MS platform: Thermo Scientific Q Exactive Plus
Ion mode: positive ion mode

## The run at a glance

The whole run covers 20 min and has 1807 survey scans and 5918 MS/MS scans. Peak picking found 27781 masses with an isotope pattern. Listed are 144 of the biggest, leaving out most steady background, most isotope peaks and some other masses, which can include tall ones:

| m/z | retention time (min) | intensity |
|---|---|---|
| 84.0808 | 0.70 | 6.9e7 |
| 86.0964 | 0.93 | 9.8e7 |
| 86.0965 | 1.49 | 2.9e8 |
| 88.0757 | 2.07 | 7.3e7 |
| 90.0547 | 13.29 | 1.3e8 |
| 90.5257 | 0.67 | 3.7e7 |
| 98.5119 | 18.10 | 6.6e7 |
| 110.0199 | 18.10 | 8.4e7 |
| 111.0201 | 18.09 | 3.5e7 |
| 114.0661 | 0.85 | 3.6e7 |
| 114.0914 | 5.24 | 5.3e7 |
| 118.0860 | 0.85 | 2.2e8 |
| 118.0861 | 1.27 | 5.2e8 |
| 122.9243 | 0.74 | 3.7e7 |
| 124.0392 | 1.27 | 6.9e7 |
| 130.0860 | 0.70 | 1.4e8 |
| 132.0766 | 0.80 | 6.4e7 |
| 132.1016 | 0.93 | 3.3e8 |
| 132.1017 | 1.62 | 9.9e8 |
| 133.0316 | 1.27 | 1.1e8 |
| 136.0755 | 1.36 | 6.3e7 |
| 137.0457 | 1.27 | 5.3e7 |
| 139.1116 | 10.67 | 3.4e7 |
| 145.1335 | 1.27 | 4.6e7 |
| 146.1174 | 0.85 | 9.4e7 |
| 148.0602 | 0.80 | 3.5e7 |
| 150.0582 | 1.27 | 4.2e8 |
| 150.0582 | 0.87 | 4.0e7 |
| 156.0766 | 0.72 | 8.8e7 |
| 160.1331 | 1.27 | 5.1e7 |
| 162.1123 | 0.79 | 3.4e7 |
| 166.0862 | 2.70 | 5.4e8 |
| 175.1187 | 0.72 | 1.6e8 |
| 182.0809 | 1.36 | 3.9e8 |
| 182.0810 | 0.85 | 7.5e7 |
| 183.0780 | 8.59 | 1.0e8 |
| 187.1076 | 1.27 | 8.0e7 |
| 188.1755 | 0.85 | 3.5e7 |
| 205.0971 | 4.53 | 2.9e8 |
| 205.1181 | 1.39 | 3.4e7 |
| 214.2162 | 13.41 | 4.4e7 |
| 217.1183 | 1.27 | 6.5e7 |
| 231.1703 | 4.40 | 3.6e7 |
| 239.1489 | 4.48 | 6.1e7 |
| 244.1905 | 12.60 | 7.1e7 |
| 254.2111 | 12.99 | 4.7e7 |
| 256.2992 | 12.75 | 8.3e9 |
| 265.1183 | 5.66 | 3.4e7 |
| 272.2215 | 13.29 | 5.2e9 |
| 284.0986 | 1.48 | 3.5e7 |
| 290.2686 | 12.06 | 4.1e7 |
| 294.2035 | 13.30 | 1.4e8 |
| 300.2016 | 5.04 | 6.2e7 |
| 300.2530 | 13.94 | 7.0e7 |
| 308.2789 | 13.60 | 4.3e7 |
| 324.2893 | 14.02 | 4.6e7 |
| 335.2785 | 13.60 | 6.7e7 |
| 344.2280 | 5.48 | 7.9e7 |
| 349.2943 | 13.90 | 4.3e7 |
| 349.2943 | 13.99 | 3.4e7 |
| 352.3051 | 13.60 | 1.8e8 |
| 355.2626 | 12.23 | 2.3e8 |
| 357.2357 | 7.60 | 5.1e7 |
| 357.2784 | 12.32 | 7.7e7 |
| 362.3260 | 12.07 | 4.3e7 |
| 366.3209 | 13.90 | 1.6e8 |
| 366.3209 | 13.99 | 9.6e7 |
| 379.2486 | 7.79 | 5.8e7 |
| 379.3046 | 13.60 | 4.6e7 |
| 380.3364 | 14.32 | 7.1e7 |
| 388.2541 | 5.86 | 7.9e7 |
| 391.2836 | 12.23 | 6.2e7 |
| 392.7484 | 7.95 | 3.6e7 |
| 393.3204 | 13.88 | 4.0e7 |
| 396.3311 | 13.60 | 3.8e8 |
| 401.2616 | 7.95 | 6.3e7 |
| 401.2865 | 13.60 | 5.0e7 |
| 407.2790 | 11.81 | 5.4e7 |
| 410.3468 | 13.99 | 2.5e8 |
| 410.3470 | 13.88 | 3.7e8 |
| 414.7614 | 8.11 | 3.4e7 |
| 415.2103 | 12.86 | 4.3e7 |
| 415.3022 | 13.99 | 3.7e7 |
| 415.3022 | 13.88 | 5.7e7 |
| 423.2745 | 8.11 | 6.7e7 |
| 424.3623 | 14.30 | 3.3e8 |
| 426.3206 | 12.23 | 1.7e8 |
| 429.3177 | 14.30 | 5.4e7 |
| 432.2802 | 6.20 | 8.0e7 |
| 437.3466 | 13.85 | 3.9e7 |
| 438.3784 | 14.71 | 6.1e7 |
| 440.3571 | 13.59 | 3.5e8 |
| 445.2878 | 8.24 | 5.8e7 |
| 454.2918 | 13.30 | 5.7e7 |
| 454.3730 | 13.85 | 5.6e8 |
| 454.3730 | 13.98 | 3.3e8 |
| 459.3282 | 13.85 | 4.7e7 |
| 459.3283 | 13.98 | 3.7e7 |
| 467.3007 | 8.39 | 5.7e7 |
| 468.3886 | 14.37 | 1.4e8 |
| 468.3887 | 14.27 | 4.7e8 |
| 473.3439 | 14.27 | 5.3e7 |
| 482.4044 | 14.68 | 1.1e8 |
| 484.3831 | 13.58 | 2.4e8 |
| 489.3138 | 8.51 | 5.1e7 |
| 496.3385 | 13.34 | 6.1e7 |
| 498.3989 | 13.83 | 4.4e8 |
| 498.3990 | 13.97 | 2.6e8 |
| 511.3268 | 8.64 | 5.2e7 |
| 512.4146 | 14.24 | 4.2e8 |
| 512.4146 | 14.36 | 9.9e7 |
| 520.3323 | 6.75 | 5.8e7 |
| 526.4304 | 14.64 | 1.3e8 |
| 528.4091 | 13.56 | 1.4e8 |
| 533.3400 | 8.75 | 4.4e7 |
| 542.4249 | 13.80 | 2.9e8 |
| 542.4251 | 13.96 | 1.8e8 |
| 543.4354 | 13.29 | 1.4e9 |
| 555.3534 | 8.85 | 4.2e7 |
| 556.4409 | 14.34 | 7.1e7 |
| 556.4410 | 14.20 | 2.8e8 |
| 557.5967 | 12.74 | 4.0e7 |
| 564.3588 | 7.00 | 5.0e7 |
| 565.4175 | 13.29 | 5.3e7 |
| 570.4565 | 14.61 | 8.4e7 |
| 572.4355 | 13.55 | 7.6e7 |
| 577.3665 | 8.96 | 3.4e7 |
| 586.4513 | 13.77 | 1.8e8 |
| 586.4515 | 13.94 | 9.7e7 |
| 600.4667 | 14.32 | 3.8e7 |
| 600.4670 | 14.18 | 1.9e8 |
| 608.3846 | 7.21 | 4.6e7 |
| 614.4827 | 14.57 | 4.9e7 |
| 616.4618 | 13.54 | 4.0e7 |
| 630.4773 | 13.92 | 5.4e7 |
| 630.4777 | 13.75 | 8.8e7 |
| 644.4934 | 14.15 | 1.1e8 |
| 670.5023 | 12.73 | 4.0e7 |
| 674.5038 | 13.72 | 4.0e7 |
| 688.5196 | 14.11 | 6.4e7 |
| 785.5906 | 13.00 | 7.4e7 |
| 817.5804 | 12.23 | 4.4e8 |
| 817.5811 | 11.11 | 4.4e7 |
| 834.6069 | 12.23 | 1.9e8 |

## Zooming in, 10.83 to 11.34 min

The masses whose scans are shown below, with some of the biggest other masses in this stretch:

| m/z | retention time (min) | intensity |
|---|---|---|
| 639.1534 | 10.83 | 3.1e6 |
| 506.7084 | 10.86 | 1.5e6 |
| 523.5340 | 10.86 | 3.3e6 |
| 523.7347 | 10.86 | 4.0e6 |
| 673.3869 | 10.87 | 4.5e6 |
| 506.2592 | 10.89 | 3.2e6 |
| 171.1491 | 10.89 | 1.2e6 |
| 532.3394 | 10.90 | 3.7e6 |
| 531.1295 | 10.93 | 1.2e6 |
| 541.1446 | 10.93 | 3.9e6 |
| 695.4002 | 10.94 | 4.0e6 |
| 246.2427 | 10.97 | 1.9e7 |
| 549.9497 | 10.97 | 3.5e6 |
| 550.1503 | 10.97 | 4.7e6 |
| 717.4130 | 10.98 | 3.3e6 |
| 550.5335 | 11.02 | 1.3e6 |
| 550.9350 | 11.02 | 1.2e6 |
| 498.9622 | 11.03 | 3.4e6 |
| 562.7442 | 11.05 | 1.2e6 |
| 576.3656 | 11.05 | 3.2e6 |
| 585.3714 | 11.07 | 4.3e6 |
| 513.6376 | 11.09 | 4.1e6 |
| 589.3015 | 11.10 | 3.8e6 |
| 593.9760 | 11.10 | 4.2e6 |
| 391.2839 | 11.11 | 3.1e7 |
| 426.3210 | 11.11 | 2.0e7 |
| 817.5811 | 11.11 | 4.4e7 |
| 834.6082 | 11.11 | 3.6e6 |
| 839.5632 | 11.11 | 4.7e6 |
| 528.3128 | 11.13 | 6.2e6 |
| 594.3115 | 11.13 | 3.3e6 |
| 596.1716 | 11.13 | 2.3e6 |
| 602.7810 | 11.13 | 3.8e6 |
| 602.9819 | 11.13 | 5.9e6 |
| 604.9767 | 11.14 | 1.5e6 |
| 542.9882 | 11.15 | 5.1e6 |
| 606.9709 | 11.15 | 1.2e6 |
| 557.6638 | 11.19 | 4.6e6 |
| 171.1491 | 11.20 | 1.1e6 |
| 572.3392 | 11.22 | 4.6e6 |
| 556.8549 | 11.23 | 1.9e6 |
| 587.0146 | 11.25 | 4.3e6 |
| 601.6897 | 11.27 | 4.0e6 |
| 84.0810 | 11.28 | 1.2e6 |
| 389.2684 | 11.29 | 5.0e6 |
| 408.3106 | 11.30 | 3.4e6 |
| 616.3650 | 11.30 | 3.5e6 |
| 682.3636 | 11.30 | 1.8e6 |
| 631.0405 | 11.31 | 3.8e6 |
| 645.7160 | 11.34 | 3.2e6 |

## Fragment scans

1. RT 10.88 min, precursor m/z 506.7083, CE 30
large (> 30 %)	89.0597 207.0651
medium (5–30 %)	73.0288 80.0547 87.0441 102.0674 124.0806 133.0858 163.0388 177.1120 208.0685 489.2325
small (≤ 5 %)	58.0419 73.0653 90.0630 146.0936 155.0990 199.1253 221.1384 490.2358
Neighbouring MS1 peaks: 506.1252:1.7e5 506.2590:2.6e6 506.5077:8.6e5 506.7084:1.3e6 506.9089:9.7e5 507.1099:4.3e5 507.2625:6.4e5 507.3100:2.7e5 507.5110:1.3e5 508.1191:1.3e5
Small ions: 133.0858 C6H13O3+, 89.0597 C4H9O2+, 87.0441 C4H7O2+, 73.0288 C3H5O2+. The spectrum may be mixed.

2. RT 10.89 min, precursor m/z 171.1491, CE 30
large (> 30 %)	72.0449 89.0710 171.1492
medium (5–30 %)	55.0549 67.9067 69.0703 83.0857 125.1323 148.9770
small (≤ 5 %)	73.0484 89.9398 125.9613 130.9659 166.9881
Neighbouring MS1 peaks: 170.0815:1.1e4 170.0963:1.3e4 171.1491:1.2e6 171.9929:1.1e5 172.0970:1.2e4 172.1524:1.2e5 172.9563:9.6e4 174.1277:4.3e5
Ion C9H19N2O+, likely [M+H]+ of C9H18N2O; structure open.
Fragment ions: 55.0549 C4H7+; 69.0703 C5H9+; 72.0449 C3H6NO+ (C6H13N lost); 83.0857 C6H11+ (C3H8N2O lost); 89.0710 C3H9N2O+ (C6H10 lost); 171.1492 precursor
Possible structures for C9H18N2O [M+H]+ (probability): 3-Cyclohexyl-1,1-dimethylurea, CN(C)C(=O)NC1CCCCC1 0.27; other 0.73

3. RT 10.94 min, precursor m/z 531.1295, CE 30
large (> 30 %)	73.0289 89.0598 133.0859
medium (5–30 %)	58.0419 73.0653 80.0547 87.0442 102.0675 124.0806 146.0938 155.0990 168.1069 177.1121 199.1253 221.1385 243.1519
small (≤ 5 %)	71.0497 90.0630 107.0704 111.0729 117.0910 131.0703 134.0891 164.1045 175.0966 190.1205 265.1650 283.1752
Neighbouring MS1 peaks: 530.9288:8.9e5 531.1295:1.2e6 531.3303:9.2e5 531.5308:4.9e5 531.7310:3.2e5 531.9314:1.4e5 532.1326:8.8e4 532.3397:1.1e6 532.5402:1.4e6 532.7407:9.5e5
Small ions: 133.0859 C6H13O3+, 89.0598 C4H9O2+, 87.0442 C4H7O2+, 73.0653 C4H9O+, 73.0289 C3H5O2+. The spectrum may be mixed.

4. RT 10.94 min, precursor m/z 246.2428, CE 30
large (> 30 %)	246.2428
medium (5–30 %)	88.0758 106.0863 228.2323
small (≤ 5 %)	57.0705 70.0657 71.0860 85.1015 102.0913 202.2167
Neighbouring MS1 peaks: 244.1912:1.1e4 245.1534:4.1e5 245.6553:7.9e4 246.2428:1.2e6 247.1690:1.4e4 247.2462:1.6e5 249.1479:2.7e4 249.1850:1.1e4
The ion is C14H32NO2+.
Fragment ions: 57.0705 C4H9+; 71.0860 C5H11+; 85.1015 C6H13+; 202.2167 C12H28NO+ (C2H4O lost); 228.2323 C14H30NO+ (H2O lost); 246.2428 precursor

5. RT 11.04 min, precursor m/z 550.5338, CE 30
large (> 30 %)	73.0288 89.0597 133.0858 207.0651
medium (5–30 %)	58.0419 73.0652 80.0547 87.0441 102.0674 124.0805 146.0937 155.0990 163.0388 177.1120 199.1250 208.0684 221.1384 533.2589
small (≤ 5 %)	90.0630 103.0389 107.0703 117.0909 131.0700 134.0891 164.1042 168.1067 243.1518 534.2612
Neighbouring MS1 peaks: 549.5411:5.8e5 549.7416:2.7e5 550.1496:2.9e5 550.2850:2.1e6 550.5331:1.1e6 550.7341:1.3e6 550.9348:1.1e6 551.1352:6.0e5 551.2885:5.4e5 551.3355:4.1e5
Small ions: 133.0858 C6H13O3+, 89.0597 C4H9O2+, 87.0441 C4H7O2+, 73.0652 C4H9O+, 73.0288 C3H5O2+. The spectrum may be mixed.

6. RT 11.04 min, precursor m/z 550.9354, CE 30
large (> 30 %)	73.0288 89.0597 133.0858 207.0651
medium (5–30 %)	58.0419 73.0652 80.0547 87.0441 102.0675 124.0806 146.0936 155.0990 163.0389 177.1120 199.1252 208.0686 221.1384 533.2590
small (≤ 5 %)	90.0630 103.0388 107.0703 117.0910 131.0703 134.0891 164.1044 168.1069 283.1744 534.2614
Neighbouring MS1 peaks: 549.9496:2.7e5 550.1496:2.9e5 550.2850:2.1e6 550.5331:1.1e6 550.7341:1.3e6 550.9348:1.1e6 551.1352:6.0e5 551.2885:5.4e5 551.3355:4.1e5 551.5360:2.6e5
Small ions: 133.0858 C6H13O3+, 89.0597 C4H9O2+, 87.0441 C4H7O2+, 73.0652 C4H9O+, 73.0288 C3H5O2+. The spectrum may be mixed.

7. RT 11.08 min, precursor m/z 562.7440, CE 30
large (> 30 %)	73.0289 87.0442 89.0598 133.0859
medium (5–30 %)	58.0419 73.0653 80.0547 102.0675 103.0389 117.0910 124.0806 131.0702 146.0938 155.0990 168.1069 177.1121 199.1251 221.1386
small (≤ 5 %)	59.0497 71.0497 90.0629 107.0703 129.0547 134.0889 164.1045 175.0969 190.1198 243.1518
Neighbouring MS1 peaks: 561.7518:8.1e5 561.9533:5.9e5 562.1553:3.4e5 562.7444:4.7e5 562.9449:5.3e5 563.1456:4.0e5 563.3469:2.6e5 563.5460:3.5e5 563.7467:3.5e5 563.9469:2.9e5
Small ions: 133.0859 C6H13O3+, 131.0702 C6H11O3+, 117.0910 C6H13O2+, 103.0389 C4H7O3+, 89.0598 C4H9O2+, 87.0442 C4H7O2+, 73.0653 C4H9O+, 73.0289 C3H5O2+. The spectrum may be mixed.

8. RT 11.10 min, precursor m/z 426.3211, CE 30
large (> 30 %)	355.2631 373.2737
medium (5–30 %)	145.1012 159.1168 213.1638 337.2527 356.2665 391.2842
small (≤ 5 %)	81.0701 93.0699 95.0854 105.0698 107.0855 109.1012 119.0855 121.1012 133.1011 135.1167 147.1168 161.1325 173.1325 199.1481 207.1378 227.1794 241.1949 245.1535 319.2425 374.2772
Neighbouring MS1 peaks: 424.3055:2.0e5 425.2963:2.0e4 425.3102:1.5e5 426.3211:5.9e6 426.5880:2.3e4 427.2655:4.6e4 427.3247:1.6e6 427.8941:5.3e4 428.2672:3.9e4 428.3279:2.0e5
Neutral formula C24H40O5 ([M+NH4]+); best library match cholic acid, SMILES CC(CCC(=O)O)C1CCC2C3C(O)CC4CC(O)CCC4(C)C3CC(O)C12C.
Fragment ions: 81.0701 C6H9+; 93.0699 C7H9+; 95.0854 C7H11+; 105.0698 C8H9+; 107.0855 C8H11+; 109.1012 C8H13+; 119.0855 C9H11+; 121.1012 C9H13+; 133.1011 C10H13+; 135.1167 C10H15+; 145.1012 C11H13+; 147.1168 C11H15+; 159.1168 C12H15+; 161.1325 C12H17+; 173.1325 C13H17+; 199.1481 C15H19+; 207.1378 C13H19O2+; 213.1638 C16H21+; 227.1794 C17H23+; 337.2527 C24H33O+; 355.2631 C24H35O2+; 373.2737 C24H37O3+ (2 H2O + NH3 lost)

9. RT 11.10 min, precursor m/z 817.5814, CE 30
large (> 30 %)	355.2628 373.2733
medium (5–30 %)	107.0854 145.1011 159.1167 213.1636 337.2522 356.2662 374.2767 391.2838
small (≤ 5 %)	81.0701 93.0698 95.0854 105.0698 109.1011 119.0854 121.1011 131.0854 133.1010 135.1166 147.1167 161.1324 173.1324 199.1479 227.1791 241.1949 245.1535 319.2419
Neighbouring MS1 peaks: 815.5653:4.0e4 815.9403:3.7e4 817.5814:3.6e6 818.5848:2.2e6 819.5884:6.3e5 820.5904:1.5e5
Appears at about the same time as scan 8, and the two masses fit one molecule, C24H40O5, as [M+NH4]+ there and [2M+H]+ here. So this ion is probably C48H81O10+.
Fragment ions: 81.0701 C6H9+; 95.0854 C7H11+; 105.0698 C8H9+; 107.0854 C8H11+; 133.1010 C10H13+; 145.1011 C11H13+; 147.1167 C11H15+; 159.1167 C12H15+; 213.1636 C16H21+; 241.1949 C18H25+; 319.2419 C24H31+; 337.2522 C24H33O+; 355.2628 C24H35O2+; 373.2733 C24H37O3+; 391.2838 C24H39O4+

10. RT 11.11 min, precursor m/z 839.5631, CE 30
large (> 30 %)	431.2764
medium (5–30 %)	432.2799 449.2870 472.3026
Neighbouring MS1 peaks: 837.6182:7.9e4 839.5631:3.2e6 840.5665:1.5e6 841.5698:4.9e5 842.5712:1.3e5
Comes out with scan 8, and the two masses fit one molecule, C24H40O5, as [M+NH4]+ there and [2M+Na]+ here. That would make the ion C48H80NaO10+.
Fragment ions: 431.2764 C24H40NaO5+; 449.2870 C24H42NaO6+

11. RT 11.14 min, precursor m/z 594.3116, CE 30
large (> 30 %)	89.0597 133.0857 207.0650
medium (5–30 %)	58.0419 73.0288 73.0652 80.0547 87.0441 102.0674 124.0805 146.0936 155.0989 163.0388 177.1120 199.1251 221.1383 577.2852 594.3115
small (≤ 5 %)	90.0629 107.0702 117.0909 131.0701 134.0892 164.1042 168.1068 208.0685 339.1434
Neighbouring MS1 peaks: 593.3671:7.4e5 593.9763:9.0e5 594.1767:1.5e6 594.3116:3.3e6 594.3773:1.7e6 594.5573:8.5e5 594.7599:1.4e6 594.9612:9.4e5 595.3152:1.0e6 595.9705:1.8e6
Ion C27H48NO13+, likely [M+NH4]+ of C27H44O13; structure open. The spectrum may be mixed.
Fragment ions: 73.0288 C3H5O2+; 73.0652 C4H9O+; 87.0441 C4H7O2+; 89.0597 C4H9O2+; 117.0909 C6H13O2+; 133.0857 C6H13O3+; 163.0388 C9H7O3+; 177.1120 C8H17O4+; 207.0650 C11H11O4+; 221.1383 C10H21O5+; 577.2852 C27H45O13+ (NH3 lost); 594.3115 precursor

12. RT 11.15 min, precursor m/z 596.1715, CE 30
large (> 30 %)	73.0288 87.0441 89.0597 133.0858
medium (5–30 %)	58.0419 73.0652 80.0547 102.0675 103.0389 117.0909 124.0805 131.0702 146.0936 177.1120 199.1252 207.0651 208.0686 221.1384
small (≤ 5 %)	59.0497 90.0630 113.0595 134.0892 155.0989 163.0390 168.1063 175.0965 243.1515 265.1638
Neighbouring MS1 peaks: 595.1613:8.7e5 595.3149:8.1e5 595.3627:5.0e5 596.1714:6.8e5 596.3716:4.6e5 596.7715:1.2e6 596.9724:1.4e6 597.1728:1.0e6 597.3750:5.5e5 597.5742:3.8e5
Small ions: 133.0858 C6H13O3+, 131.0702 C6H11O3+, 117.0909 C6H13O2+, 103.0389 C4H7O3+, 89.0597 C4H9O2+, 87.0441 C4H7O2+, 73.0652 C4H9O+, 73.0288 C3H5O2+. The spectrum may be mixed.

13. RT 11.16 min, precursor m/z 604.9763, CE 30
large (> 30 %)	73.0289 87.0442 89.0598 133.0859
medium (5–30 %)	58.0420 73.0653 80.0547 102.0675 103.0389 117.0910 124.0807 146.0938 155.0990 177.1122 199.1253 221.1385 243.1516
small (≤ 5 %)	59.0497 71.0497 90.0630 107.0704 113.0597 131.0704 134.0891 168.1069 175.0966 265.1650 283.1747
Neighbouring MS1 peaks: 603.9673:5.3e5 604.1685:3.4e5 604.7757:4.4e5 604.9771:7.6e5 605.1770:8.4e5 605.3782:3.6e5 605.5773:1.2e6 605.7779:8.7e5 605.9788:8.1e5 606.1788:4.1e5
Small ions: 133.0859 C6H13O3+, 117.0910 C6H13O2+, 103.0389 C4H7O3+, 89.0598 C4H9O2+, 87.0442 C4H7O2+, 73.0653 C4H9O+, 73.0289 C3H5O2+. The spectrum may be mixed.

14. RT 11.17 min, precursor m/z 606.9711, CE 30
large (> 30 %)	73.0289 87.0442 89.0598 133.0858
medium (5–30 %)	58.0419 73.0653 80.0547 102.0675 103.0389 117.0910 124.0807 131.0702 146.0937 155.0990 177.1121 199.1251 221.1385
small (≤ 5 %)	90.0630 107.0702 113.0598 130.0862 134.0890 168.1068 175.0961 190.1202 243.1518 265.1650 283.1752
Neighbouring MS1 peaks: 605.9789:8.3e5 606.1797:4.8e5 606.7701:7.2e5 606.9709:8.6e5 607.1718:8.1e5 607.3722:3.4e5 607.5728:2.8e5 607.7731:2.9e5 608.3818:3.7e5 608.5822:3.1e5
Small ions: 133.0858 C6H13O3+, 131.0702 C6H11O3+, 117.0910 C6H13O2+, 103.0389 C4H7O3+, 89.0598 C4H9O2+, 87.0442 C4H7O2+, 73.0653 C4H9O+, 73.0289 C3H5O2+. The spectrum may be mixed.

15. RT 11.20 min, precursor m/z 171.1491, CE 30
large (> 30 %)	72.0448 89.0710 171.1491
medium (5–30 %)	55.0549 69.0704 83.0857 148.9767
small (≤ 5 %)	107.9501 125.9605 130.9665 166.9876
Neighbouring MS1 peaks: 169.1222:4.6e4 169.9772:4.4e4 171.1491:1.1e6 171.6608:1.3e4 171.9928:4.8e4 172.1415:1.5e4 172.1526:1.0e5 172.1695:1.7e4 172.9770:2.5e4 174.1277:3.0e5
Ion C9H19N2O+, likely [M+H]+ of C9H18N2O; structure open.
Fragment ions: 55.0549 C4H7+; 69.0704 C5H9+; 72.0448 C3H6NO+ (C6H13N lost); 83.0857 C6H11+ (C3H8N2O lost); 89.0710 C3H9N2O+ (C6H10 lost); 171.1491 precursor
Possible structures for C9H18N2O [M+H]+ (probability): 3-Cyclohexyl-1,1-dimethylurea, CN(C)C(=O)NC1CCCCC1 0.28; other 0.72

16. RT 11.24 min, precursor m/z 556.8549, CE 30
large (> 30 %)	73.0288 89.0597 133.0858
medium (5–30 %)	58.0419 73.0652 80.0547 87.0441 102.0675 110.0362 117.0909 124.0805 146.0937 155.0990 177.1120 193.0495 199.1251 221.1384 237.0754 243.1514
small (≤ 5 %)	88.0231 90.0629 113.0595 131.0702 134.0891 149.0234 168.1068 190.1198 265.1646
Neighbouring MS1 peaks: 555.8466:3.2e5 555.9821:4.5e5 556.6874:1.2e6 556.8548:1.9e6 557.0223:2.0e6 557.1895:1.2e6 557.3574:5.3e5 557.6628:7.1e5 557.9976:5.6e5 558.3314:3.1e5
Small ions: 133.0858 C6H13O3+, 117.0909 C6H13O2+, 89.0597 C4H9O2+, 87.0441 C4H7O2+, 73.0652 C4H9O+, 73.0288 C3H5O2+. The spectrum may be mixed.

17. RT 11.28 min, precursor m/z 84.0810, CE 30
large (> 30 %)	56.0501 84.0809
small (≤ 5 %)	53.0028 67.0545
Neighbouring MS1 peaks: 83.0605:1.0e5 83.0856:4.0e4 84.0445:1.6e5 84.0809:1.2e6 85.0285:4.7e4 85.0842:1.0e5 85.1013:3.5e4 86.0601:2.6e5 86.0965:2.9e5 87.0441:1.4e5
The ion is C5H10N+.
Fragment ions: 56.0501 C3H6N+ (C2H4 lost); 67.0545 C5H7+ (NH3 lost); 84.0809 precursor
Possible structures for C5H9N [M+H]+ (probability): Pentanenitrile, CCCCC#N 0.16; 2-methyl-3-methylideneazetidine, C=C1CNC1C 0.04; other 0.80

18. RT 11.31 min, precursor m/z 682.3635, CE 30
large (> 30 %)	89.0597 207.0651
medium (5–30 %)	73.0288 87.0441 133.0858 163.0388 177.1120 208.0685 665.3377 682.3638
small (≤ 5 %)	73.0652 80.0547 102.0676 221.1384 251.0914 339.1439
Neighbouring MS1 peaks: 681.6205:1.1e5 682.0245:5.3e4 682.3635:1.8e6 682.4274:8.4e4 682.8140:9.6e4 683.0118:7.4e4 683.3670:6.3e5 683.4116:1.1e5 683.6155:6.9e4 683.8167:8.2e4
Small ions: 133.0858 C6H13O3+, 89.0597 C4H9O2+, 87.0441 C4H7O2+, 73.0288 C3H5O2+.

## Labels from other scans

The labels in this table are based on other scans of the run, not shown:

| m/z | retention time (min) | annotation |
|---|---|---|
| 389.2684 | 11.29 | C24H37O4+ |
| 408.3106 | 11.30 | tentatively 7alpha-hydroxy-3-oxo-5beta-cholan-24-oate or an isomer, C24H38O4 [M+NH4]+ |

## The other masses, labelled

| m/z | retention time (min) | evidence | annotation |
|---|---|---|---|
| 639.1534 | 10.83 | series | likely a PEG-type polymer or detergent, in a series 44.026 Da apart in neutral mass |
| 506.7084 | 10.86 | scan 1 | unknown |
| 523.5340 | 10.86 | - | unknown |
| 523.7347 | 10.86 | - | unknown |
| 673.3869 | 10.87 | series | likely a PEG-type polymer or detergent, in a series 44.026 Da apart in neutral mass |
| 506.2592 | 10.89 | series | likely a PEG-type polymer or detergent, in a series 44.026 Da apart in neutral mass |
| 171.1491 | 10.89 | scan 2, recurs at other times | probably C9H18N2O [M+H]+ (perhaps background, or a peak's tail) |
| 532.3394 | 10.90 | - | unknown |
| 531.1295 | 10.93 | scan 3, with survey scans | probably an isotope peak of 529.1349 |
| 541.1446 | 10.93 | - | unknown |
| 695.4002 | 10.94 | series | likely a PEG-type polymer or detergent, in a series 44.026 Da apart in neutral mass |
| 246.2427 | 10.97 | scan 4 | C14H32NO2+ |
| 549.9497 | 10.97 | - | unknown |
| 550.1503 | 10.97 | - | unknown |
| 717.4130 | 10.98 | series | likely a PEG-type polymer or detergent, in a series 44.026 Da apart in neutral mass |
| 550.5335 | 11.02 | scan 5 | unknown |
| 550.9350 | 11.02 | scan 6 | unknown |
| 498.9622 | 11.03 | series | likely a PEG-type polymer or detergent, in a series 44.026 Da apart in neutral mass |
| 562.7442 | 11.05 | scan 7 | unknown |
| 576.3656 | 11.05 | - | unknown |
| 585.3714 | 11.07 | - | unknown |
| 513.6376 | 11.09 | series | likely a PEG-type polymer or detergent, in a series 44.026 Da apart in neutral mass |
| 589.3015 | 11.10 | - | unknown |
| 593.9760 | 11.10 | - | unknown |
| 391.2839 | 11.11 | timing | probably [M+H-H2O]+ of the molecule that gives 426.3210 (putatively cholic acid) |
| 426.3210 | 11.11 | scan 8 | putatively cholic acid, C24H40O5 [M+NH4]+ |
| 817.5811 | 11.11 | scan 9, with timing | probably [2M+H]+ of the molecule that gives 426.3210 (putatively cholic acid) |
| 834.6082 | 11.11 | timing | probably [2M+NH4]+ of the molecule that gives 426.3210 (putatively cholic acid) |
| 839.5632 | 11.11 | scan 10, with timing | probably [2M+Na]+ of the molecule that gives 426.3210 (putatively cholic acid) |
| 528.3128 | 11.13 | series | likely a PEG-type polymer or detergent, in a series 44.026 Da apart in neutral mass |
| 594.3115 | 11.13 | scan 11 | probably C27H44O13 [M+NH4]+ (the spectrum may be mixed) |
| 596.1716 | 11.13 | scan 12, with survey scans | probably an isotope peak of 594.1767 |
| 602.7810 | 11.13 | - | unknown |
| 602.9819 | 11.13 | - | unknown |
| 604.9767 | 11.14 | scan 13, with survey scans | probably an isotope peak of 602.9819 |
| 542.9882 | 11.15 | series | likely a PEG-type polymer or detergent, in a series 44.026 Da apart in neutral mass |
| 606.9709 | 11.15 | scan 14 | unknown |
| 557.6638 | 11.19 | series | likely a PEG-type polymer or detergent, in a series 44.026 Da apart in neutral mass |
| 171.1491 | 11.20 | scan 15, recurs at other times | probably C9H18N2O [M+H]+ (perhaps background, or a peak's tail) |
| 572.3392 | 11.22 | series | likely a PEG-type polymer or detergent, in a series 44.026 Da apart in neutral mass |
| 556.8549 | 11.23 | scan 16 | unknown |
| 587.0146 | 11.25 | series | likely a PEG-type polymer or detergent, in a series 44.026 Da apart in neutral mass |
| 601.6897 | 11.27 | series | likely a PEG-type polymer or detergent, in a series 44.026 Da apart in neutral mass |
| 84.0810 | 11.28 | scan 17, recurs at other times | C5H10N+ (perhaps background, or a peak's tail) |
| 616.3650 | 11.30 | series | likely a PEG-type polymer or detergent, in a series 44.026 Da apart in neutral mass |
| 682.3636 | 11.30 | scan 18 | unknown |
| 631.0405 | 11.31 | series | likely a PEG-type polymer or detergent, in a series 44.026 Da apart in neutral mass |
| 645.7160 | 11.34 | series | likely a PEG-type polymer or detergent, in a series 44.026 Da apart in neutral mass |

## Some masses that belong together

- At 11.11 min, 5 masses probably come from one molecule, putatively cholic acid (C24H40O5): 426.3210 [M+NH4]+, 391.2839 [M+H-H2O]+, 817.5811 [2M+H]+, 839.5632 [2M+Na]+ and 834.6082 [2M+NH4]+.